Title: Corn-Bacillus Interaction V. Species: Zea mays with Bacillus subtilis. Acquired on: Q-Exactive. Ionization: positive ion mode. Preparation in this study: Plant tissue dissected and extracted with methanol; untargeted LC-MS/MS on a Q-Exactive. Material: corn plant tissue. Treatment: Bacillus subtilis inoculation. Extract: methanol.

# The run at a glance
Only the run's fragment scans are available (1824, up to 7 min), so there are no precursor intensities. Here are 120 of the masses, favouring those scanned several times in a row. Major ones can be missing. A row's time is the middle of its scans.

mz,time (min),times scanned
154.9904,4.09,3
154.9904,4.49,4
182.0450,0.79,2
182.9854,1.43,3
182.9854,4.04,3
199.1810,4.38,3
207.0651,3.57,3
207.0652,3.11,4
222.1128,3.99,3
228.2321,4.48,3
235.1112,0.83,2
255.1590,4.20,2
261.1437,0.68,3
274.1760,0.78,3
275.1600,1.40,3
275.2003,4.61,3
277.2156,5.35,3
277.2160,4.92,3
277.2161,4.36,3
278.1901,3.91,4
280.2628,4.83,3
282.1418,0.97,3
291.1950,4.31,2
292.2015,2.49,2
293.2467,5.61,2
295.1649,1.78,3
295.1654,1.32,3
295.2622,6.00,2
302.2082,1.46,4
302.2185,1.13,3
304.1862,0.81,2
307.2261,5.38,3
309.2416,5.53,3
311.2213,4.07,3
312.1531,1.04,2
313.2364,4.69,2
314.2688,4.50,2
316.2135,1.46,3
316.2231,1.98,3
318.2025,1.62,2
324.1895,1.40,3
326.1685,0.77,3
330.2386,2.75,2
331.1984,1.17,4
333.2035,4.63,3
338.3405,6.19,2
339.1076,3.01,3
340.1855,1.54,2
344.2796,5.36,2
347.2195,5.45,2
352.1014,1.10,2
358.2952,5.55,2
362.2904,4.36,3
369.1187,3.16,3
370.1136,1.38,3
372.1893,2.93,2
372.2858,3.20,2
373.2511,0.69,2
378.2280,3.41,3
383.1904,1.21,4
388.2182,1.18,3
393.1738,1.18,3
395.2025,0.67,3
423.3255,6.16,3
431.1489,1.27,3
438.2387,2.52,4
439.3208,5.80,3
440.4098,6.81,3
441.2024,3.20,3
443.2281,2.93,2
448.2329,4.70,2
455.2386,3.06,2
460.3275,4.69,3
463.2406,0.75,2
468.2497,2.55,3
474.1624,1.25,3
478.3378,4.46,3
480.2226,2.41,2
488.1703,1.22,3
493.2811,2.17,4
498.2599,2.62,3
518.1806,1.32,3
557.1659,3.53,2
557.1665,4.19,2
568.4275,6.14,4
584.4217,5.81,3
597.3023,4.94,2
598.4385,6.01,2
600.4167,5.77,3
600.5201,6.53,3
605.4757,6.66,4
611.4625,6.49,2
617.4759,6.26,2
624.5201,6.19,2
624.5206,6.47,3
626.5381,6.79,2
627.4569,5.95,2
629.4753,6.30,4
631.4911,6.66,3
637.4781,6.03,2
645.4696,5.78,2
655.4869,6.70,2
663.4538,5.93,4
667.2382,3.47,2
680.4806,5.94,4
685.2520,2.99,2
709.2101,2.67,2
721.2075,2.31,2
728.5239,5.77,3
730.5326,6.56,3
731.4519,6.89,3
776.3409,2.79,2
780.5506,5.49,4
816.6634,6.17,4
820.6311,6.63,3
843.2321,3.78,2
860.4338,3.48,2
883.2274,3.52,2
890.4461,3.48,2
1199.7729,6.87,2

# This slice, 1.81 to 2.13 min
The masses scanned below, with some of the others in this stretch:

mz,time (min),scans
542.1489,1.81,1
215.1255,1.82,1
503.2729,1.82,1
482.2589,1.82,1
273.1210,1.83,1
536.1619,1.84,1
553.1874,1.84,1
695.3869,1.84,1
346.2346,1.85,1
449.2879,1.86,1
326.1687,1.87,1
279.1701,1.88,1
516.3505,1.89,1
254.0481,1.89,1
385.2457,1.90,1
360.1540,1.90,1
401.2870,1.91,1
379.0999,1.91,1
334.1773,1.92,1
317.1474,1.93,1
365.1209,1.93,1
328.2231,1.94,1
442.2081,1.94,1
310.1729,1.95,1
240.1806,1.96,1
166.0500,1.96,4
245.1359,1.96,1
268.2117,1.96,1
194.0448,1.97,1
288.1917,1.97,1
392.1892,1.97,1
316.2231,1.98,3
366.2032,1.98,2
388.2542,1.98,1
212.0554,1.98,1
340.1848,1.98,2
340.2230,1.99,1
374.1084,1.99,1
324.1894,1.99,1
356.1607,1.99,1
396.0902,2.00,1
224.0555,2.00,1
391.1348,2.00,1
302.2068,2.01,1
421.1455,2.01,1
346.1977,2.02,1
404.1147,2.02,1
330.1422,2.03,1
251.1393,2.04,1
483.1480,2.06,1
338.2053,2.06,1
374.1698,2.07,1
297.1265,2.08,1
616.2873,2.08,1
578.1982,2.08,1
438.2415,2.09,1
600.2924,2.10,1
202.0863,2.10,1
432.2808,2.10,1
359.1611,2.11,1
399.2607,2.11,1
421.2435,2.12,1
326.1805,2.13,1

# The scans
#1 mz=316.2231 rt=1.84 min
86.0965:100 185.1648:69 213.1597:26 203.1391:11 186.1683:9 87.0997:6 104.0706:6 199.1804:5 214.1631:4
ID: C15H30N3O4+; most likely C15H29N3O4 as [M+H]+. No structure assigned. Estimated probability 0.97. Likely class: Polypeptides.
Assigned peaks: 213.1597 C11H21N2O2+; 203.1391 C9H19N2O3+; 199.1804 C11H23N2O+; 185.1648 C10H21N2O+; 104.0706 C4H10NO2+; 86.0965 C5H12N+

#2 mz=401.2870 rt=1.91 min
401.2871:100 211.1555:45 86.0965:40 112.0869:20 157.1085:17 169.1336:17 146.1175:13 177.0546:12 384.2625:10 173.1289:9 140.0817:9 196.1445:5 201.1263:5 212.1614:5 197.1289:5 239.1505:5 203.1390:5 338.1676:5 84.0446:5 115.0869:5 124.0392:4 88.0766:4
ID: C18H37N6O4+; most likely C18H36N6O4 as [M+H]+. No structure assigned. Estimated probability 0.96. Likely class: Polypeptides.
Assigned peaks: 401.2871 precursor; 384.2625 C18H34N5O4+; 239.1505 C11H19N4O2+; 211.1555 C10H19N4O+; 203.1390 C9H19N2O3+; 197.1289 C10H17N2O2+; 196.1445 C10H18N3O+; 177.0546 C10H9O3+; 173.1289 C8H17N2O2+; 169.1336 C9H17N2O+; 157.1085 C6H13N4O+; 146.1175 C7H16NO2+; 140.0817 C6H10N3O+; 124.0392 C6H6NO2+; 115.0869 C5H11N2O+; 112.0869 C5H10N3+; 88.0766 C4H10NO+; 86.0965 C5H12N+; 84.0446 C4H6NO+

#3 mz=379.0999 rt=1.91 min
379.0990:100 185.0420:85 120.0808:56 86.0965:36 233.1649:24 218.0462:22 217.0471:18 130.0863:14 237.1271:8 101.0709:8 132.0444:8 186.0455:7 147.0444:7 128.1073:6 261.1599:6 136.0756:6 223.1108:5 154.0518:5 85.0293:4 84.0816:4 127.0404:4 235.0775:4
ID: Neutral losses: C6H10O5 to 217.0471. Low-mass fragments fit 120.0808 C8H10N+, 101.0709 C4H9N2O+, 86.0965 C5H12N+. Commonly read as 120.0808 (phenylalanine immonium), 86.0965 (leucine or isoleucine immonium), though other structures fit.

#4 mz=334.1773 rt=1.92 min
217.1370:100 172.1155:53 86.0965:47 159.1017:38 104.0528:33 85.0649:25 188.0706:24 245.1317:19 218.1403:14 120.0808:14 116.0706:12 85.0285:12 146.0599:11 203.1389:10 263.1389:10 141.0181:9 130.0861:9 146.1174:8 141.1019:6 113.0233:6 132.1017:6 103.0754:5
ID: Tentative composition C14H28N3O4S+. This spectrum alone may not be enough to confirm it. Estimated probability 0.63.
Assigned peaks: 245.1317 C11H21N2O2S+; 217.1370 C10H21N2OS+; 203.1389 C9H19N2O3+; 172.1155 C9H18NS+; 159.1017 C8H15O3+; 146.1174 C7H16NO2+; 146.0599 C9H8NO+; 141.1019 C7H13N2O+; 141.0181 C6H5O4+; 132.1017 C6H14NO2+; 130.0861 C6H12NO2+; 120.0808 C8H10N+; 116.0706 C5H10NO2+; 113.0233 C5H5O3+; 104.0528 C4H10NS+; 103.0754 C5H11O2+; 86.0965 C5H12N+; 85.0649 C5H9O+; 85.0285 C4H5O2+

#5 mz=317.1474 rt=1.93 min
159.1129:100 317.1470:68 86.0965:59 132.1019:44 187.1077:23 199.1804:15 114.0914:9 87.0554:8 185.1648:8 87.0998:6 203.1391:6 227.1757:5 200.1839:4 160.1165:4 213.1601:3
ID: Low-mass fragments fit 87.0554 C3H7N2O+, 86.0965 C5H12N+. Commonly read as 86.0965 (leucine or isoleucine immonium), though other structures fit.

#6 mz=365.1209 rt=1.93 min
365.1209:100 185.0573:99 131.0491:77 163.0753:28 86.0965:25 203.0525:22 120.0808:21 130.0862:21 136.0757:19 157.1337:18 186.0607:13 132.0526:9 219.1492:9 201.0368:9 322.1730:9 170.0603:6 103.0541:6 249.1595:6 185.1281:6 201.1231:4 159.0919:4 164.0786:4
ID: Neutral losses: C6H12O6 to 185.0573. Low-mass fragments fit 120.0808 C8H10N+, 103.0541 C8H7+, 86.0965 C5H12N+. Commonly read as 120.0808 (phenylalanine immonium), 86.0965 (leucine or isoleucine immonium), though other structures fit.

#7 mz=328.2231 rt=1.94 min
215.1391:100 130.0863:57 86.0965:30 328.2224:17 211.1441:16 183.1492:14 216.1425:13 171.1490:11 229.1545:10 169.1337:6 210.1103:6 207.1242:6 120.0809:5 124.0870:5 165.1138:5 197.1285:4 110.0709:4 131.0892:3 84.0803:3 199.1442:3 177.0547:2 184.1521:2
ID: C16H30N3O4+; most likely C16H29N3O4 as [M+H]+. No structure assigned. Estimated probability 0.94.
Possible structures for C16H29N3O4 [M+H]+ (probability): Ile-Pro-Val, CCC(C)C(N)C(=O)N1CCCC1C(=O)NC(C(=O)O)C(C)C, p=0.45; Leu-Pro-Val, CC(C)CC(N)C(=O)N1CCCC1C(=O)NC(C(=O)O)C(C)C, p=0.07; none of these, p=0.48
Assigned peaks: 328.2224 precursor; 229.1545 C11H21N2O3+; 215.1391 C10H19N2O3+; 211.1441 C11H19N2O2+; 183.1492 C10H19N2O+; 171.1490 C9H19N2O+; 169.1337 C9H17N2O+; 130.0863 C6H12NO2+; 124.0870 C6H10N3+; 120.0809 C8H10N+; 86.0965 C5H12N+

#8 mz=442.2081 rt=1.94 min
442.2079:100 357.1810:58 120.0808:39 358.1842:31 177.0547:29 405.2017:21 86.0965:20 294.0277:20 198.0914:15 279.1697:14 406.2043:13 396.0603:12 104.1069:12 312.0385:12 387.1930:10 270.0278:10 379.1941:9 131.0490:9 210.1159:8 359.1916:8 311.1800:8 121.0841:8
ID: Low-mass fragments fit 120.0808 C8H10N+, 104.1069 C5H14NO+, 86.0965 C5H12N+. Commonly read as 120.0808 (phenylalanine immonium), 104.1069 (choline), 86.0965 (leucine or isoleucine immonium), though other structures fit.

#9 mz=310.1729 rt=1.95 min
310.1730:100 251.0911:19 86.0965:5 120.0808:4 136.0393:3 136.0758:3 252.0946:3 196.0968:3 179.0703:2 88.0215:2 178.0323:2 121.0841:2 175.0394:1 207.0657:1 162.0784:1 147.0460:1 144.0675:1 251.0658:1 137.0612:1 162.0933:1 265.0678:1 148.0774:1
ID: Ion formula C13H25N3NaO4+; adduct and structure open. This ion alone may not settle the call.

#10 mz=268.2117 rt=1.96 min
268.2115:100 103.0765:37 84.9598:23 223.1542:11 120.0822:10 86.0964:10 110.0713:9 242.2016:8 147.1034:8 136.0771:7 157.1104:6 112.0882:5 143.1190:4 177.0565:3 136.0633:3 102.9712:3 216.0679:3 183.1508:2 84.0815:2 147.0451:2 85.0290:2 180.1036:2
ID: Tentative composition C12H30NO5+. A better scan would help confirm this.

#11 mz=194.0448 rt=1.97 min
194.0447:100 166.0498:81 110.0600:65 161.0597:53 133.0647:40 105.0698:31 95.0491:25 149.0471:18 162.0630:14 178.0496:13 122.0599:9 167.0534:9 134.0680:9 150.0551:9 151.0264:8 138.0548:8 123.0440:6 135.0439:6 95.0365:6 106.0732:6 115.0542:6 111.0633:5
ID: Ion formula C9H8NO4+; adduct and structure open. Estimated probability 0.90.
Assigned peaks: 194.0447 precursor; 166.0498 C8H8NO3+; 151.0264 C7H5NO3+•; 150.0551 C8H8NO2+; 149.0471 C8H7NO2+•; 138.0548 C7H8NO2+; 135.0439 C8H7O2+; 123.0440 C7H7O2+; 122.0599 C7H8NO+; 110.0600 C6H8NO+; 95.0491 C6H7O+

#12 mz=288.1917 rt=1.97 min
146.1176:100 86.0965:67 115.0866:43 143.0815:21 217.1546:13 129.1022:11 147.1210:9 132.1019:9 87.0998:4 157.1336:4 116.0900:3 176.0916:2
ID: C13H26N3O4+; most likely C13H25N3O4 as [M+H]+. No structure assigned. Estimated probability 0.99. Likely class: Polypeptides.
Possible structures for C13H25N3O4 [M+H]+ (probability): COC(=O)C(CC(C)C)NC(=O)C(C)NC(=O)C(C)N (in silico), p=0.12; CCC(C)C(NC(=O)C(C)NC(=O)C(C)N)C(=O)OC (in silico), p=0.04; none of these, p=0.84
Assigned peaks: 217.1546 C10H21N2O3+; 146.1176 C7H16NO2+; 143.0815 C6H11N2O2+; 132.1019 C6H14NO2+; 129.1022 C6H13N2O+; 115.0866 C5H11N2O+; 86.0965 C5H12N+

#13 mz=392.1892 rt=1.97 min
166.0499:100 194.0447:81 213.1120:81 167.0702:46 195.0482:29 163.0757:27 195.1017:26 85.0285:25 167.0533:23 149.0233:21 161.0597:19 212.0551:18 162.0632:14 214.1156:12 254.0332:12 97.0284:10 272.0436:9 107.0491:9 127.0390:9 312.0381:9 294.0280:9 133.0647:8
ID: Tentative composition C17H30NO9+. A better scan would help confirm this. Estimated probability 0.82.
Assigned peaks: 213.1120 C11H17O4+; 212.0551 C9H10NO5+; 195.1017 C11H15O3+; 194.0447 C9H8NO4+; 167.0702 C9H11O3+; 166.0499 C8H8NO3+; 163.0757 C10H11O2+; 161.0597 C10H9O2+; 149.0233 C8H5O3+; 133.0647 C9H9O+; 127.0390 C6H7O3+; 107.0491 C7H7O+; 97.0284 C5H5O2+; 85.0285 C4H5O2+

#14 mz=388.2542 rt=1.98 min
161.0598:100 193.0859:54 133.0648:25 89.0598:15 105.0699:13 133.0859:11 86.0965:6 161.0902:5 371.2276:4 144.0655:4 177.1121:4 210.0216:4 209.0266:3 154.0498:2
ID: [M+NH4]+ of C16H34O9, probably Octaethylene glycol, OCCOCCOCCOCCOCCOCCOCCOCCO. Estimated probability 0.83. Likely class: Organooxygen compounds. A better scan would help confirm this.
Possible structures for C16H34O9 [M+NH4]+ (probability): Octaethylene glycol, OCCOCCOCCOCCOCCOCCOCCOCCO, p=0.83; none of these, p=0.17
Assigned peaks: 371.2276 C16H35O9+; 193.0859 C11H13O3+; 161.0598 C10H9O2+; 133.0859 C6H13O3+; 133.0648 C9H9O+; 105.0699 C8H9+; 89.0598 C4H9O2+

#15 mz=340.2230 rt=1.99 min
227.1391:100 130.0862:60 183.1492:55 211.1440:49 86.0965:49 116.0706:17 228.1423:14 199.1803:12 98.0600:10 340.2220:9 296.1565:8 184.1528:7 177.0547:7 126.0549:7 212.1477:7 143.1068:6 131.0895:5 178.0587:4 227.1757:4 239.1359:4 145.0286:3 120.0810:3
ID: C17H30N3O4+; most likely C17H29N3O4 as [M+H]+. No structure assigned. Estimated probability 0.99.
Possible structures for C17H29N3O4 [M+H]+ (probability): COC(=O)C1CCCN1C(=O)C1CCCN1C(=O)C(N)CC(C)C (in silico), p=0.11; none of these, p=0.89
Assigned peaks: 340.2220 precursor; 227.1757 C12H23N2O2+; 227.1391 C11H19N2O3+; 211.1440 C11H19N2O2+; 199.1803 C11H23N2O+; 183.1492 C10H19N2O+; 177.0547 C10H9O3+; 143.1068 C8H15O2+; 130.0862 C6H12NO2+; 126.0549 C6H8NO2+; 116.0706 C5H10NO2+; 98.0600 C5H8NO+; 86.0965 C5H12N+

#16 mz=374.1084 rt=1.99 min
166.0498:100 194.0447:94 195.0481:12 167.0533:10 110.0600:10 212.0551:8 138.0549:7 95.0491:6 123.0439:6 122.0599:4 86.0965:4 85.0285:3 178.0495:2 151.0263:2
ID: Level 3: C15H19NO10 | [M+H]+ | DIMBOA + O-Hex or isomer | COc1ccc2c(c1)OC(OC1OC(CO)C(O)C(O)C1O)C(=O)N2O. (Organooxygen compounds).
Assigned peaks: 212.0551 C9H10NO5+; 194.0447 C9H8NO4+; 178.0495 C9H8NO3+; 166.0498 C8H8NO3+; 138.0549 C7H8NO2+; 122.0599 C7H8NO+; 110.0600 C6H8NO+; 95.0491 C6H7O+; 85.0285 C4H5O2+

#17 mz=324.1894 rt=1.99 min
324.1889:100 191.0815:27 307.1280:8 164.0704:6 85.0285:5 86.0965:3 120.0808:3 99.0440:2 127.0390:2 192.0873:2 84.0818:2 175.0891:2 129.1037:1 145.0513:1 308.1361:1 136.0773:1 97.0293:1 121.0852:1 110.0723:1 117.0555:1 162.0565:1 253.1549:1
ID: Ion formula C14H27N3NaO4+; adduct and structure open. This ion alone may not settle the call.

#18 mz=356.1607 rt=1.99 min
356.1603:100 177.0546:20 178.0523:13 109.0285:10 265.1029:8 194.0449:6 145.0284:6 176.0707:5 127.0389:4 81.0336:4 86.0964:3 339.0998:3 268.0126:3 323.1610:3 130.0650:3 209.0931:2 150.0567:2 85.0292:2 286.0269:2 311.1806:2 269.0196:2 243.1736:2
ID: Low-mass fragments fit 130.0650 C9H8N+, 86.0964 C5H12N+, 85.0292 C4H5O2+. Commonly read as 86.0964 (leucine or isoleucine immonium), though other structures fit.

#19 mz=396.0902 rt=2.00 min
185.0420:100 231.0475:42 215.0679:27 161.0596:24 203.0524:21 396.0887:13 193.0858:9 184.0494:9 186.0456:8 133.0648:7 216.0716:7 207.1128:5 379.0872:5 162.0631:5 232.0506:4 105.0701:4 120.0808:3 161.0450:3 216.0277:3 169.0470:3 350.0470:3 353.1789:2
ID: Comes out with scan 16, and the two masses fit one molecule, C15H19NO10, as [M+H]+ there and [M+Na]+ here. Tentatively DIMBOA + O-Hex, COc1ccc2c(c1)OC(OC1OC(CO)C(O)C(O)C1O)C(=O)N2O or a related isomer (C15H19NO10, [M+Na]+). A better scan would help confirm this. Estimated probability 0.58.
Assigned peaks: 396.0887 precursor; 231.0475 C7H12NaO7+; 215.0679 C11H12NaO3+; 203.0524 C6H12NaO6+; 193.0858 C11H13O3+; 185.0420 C6H10NaO5+; 161.0596 C10H9O2+; 133.0648 C9H9O+

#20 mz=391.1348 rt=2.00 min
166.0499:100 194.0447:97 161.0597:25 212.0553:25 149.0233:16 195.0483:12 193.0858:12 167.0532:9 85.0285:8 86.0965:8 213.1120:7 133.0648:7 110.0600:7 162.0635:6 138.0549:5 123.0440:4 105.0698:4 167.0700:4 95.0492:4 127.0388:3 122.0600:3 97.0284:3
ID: Elutes with scan 16, and together they fit one molecule, C15H19NO10, as [M+H]+ there and [M+NH4]+ here. [M+NH4]+ of C15H19NO10; probably DIMBOA + O-Hex, COc1ccc2c(c1)OC(OC1OC(CO)C(O)C(O)C1O)C(=O)N2O or a near isomer. Estimated probability 0.88. Likely class: Organooxygen compounds.
Assigned peaks: 213.1120 C11H17O4+; 212.0553 C9H10NO5+; 194.0447 C9H8NO4+; 193.0858 C11H13O3+; 166.0499 C8H8NO3+; 161.0597 C10H9O2+; 149.0233 C8H5O3+; 138.0549 C7H8NO2+; 133.0648 C9H9O+; 123.0440 C7H7O2+; 110.0600 C6H8NO+; 105.0698 C8H9+; 86.0965 C5H12N+; 85.0285 C4H5O2+

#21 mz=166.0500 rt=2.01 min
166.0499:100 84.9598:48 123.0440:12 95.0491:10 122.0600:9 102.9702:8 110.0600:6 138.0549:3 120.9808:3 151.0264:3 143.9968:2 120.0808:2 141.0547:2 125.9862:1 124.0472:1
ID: Ion formula C8H8NO3+; adduct and structure open. Possibly formed in the source.

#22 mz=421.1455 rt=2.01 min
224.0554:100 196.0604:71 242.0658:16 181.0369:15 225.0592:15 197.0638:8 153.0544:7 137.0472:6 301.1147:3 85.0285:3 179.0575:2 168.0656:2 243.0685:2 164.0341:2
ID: [M+NH4]+ of C16H21NO11; probably COc1ccc2c(c1OC)OC(OC1OC(CO)C(O)C(O)C1O)C(=O)N2O or a near isomer. Estimated probability 0.72. Likely class: Organooxygen compounds.
Assigned peaks: 242.0658 C10H12NO6+; 224.0554 C10H10NO5+; 196.0604 C9H10NO4+; 181.0369 C8H7NO4+•; 153.0544 C8H9O3+

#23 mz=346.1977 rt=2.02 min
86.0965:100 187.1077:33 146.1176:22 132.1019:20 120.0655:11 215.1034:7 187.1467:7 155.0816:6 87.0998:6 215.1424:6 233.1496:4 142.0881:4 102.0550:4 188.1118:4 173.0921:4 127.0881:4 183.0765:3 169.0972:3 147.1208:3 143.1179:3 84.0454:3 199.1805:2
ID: Low-mass fragments fit 120.0655 C4H10NO3+, 86.0965 C5H12N+. Commonly read as 86.0965 (leucine or isoleucine immonium), though other structures fit. Candidate ion formulas, none certain: C15H28N3O6+ 0.49. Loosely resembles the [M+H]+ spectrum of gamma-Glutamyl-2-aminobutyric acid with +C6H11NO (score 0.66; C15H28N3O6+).

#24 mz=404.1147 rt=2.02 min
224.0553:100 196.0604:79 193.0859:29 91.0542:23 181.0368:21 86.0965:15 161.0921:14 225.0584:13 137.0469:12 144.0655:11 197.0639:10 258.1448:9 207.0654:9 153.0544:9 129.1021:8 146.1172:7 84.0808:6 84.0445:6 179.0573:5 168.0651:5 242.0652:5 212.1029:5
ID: Low-mass fragments fit 144.0655 C6H10NO3+, 91.0542 C7H7+, 86.0965 C5H12N+, 84.0808 C5H10N+, 84.0445 C4H6NO+. Commonly read as 91.0542 (benzyl or tropylium), though other structures fit.

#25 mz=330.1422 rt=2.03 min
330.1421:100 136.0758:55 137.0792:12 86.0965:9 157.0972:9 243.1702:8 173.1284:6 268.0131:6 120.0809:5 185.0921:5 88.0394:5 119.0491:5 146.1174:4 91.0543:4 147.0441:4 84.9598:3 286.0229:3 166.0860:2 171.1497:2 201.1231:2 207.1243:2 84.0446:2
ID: Low-mass fragments fit 120.0809 C8H10N+, 91.0543 C7H7+, 88.0394 C3H6NO2+, 86.0965 C5H12N+. Commonly read as 86.0965 (leucine or isoleucine immonium), though other structures fit. Candidate ion formulas, none certain: C10H25N3O7P+ 0.30; C17H20N3O4+ 0.19.

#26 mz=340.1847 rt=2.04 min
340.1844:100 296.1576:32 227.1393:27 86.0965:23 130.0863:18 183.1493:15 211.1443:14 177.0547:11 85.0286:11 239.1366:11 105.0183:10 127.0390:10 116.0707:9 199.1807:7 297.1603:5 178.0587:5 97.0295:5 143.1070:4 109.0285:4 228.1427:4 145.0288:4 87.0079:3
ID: Tentative composition C14H27N3NaO5+. This ion alone may not settle the call. Estimated probability 0.71.
Assigned peaks: 340.1844 precursor; 296.1576 C12H23N3NaO4+; 239.1366 C10H20N2NaO3+; 227.1393 C11H19N2O3+; 211.1443 C11H19N2O2+; 199.1807 C11H23N2O+; 183.1493 C10H19N2O+; 177.0547 C10H9O3+; 145.0288 C9H5O2+; 143.1070 C8H15O2+; 130.0863 C6H12NO2+; 127.0390 C6H7O3+; 116.0707 C5H10NO2+; 109.0285 C6H5O2+; 105.0183 C3H5O4+; 97.0295 C5H5O2+; 87.0079 C3H3O3+; 86.0965 C5H12N+; 85.0286 C4H5O2+

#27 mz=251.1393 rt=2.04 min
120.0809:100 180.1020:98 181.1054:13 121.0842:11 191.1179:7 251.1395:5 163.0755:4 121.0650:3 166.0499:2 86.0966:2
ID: Tentatively COC(=O)C(Cc1ccccc1)NC(=O)C(C)N or a related isomer (C13H18N2O3, [M+H]+). Estimated probability 0.62. Likely class: Carboxylic acids and derivatives.
Assigned peaks: 251.1395 precursor; 191.1179 C11H15N2O+; 180.1020 C10H14NO2+; 163.0755 C10H11O2+; 120.0809 C8H10N+

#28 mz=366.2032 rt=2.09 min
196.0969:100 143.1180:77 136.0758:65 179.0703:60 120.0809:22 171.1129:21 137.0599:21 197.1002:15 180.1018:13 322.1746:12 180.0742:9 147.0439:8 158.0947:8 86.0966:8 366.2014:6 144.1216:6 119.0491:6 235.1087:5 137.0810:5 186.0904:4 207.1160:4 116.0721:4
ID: C18H28N3O5+; most likely C18H27N3O5 as [M+H]+. No structure assigned. Estimated probability 0.85.
Assigned peaks: 366.2014 precursor; 322.1746 C16H24N3O4+; 235.1087 C12H15N2O3+; 207.1160 C16H15+; 196.0969 C10H14NO3+; 186.0904 C12H12NO+; 180.1018 C10H14NO2+; 179.0703 C10H11O3+; 171.1129 C8H15N2O2+; 147.0439 C9H7O2+; 143.1180 C7H15N2O+; 137.0599 C8H9O2+; 136.0758 C8H10NO+; 120.0809 C8H10N+; 119.0491 C8H7O+; 86.0966 C5H12N+

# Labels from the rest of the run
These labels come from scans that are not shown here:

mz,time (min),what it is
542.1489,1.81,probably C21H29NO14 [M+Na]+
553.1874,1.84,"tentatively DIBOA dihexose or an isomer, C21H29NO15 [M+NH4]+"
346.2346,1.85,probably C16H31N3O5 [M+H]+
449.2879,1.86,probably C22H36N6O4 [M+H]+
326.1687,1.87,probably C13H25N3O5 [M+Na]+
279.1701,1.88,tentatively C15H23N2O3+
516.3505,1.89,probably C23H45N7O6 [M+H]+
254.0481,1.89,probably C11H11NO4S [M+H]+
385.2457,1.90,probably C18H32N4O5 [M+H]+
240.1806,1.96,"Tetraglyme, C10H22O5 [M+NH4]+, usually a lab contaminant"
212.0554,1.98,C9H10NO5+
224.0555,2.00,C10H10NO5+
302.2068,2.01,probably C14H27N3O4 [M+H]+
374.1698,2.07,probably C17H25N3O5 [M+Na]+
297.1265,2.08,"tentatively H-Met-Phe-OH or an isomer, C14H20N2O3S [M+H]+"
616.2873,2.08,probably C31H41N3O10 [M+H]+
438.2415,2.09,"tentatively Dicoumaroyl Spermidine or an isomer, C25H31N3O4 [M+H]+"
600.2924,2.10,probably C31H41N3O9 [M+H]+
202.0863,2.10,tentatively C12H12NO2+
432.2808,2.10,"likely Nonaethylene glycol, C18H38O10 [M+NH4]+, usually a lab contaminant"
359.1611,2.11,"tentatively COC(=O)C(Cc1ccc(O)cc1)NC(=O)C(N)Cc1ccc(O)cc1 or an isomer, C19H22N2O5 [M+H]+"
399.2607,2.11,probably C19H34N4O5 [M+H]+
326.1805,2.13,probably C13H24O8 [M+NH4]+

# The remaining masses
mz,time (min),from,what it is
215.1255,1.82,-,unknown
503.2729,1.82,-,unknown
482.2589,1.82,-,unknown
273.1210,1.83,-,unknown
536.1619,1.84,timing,probably [M+H]+ of the molecule that gives 553.1874 (tentatively DIBOA dihexose or an isomer)
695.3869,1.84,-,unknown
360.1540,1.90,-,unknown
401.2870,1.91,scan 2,probably C18H36N6O4 [M+H]+
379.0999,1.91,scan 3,unknown
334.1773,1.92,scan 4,tentatively C14H28N3O4S+
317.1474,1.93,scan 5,unknown
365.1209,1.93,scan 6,unknown
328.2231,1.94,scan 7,probably C16H29N3O4 [M+H]+
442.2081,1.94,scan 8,unknown
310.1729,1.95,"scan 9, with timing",probably [M+Na]+ of the molecule that gives 288.1917 (C13H25N3O4)
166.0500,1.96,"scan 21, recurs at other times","probably C8H8NO3+ (perhaps background, or a peak's tail)"
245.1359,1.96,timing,"probably [M+Na]+ of the molecule that gives 240.1806 (Tetraglyme), usually a lab contaminant"
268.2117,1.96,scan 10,tentatively C12H30NO5+
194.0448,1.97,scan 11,C9H8NO4+
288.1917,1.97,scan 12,probably C13H25N3O4 [M+H]+
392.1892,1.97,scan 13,tentatively C17H30NO9+
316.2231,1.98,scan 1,probably C15H29N3O4 [M+H]+
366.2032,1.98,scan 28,probably C18H27N3O5 [M+H]+
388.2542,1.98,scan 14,"likely Octaethylene glycol, C16H34O9 [M+NH4]+, usually a lab contaminant"
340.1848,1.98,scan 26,tentatively C14H27N3NaO5+
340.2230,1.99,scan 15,probably C17H29N3O4 [M+H]+
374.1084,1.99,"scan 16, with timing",probably [M+H]+ of the molecule that gives 391.1348 (likely DIMBOA + O-Hex or an isomer)
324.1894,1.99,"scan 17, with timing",probably [M+Na]+ of the molecule that gives 302.2068 (C14H27N3O4)
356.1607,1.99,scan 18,unknown
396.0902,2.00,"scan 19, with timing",probably [M+Na]+ of the molecule that gives 391.1348 (likely DIMBOA + O-Hex or an isomer)
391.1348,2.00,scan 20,"likely DIMBOA + O-Hex or an isomer, C15H19NO10 [M+NH4]+"
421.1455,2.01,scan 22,"likely COc1ccc2c(c1OC)OC(OC1OC(CO)C(O)C(O)C1O)C(=O)N2O or an isomer, C16H21NO11 [M+NH4]+"
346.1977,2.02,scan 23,unknown
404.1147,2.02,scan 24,unknown
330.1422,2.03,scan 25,unknown
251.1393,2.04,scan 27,"tentatively COC(=O)C(Cc1ccccc1)NC(=O)C(C)N or an isomer, C13H18N2O3 [M+H]+"
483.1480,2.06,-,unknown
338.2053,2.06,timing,probably [M+Na]+ of the molecule that gives 316.2231 (C15H29N3O4)
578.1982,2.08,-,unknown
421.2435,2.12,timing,probably [M+Na]+ of the molecule that gives 399.2607 (C19H34N4O5)

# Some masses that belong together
- At 1.84 min, 2 masses probably come from one molecule, tentatively DIBOA dihexose or an isomer (C21H29NO15): 553.1874 [M+NH4]+ and 536.1619 [M+H]+.
- At 1.96 min, 2 masses probably come from one molecule, Tetraglyme (C10H22O5), usually a lab contaminant: 240.1806 [M+NH4]+ and 245.1359 [M+Na]+.
- At 1.97 min, 2 masses probably come from one molecule, C13H25N3O4: 288.1917 [M+H]+ and 310.1729 [M+Na]+.
- At 1.98 min, 2 masses probably come from one molecule, C15H29N3O4: 316.2231 [M+H]+ and 338.2053 [M+Na]+.
- At 2.00 min, 3 masses probably come from one molecule, likely DIMBOA + O-Hex or an isomer (C15H19NO10): 391.1348 [M+NH4]+, 374.1084 [M+H]+ and 396.0902 [M+Na]+.
- At 2.01 min, 2 masses probably come from one molecule, C14H27N3O4: 302.2068 [M+H]+ and 324.1894 [M+Na]+.
- At 2.11 min, 2 masses probably come from one molecule, C19H34N4O5: 399.2607 [M+H]+ and 421.2435 [M+Na]+.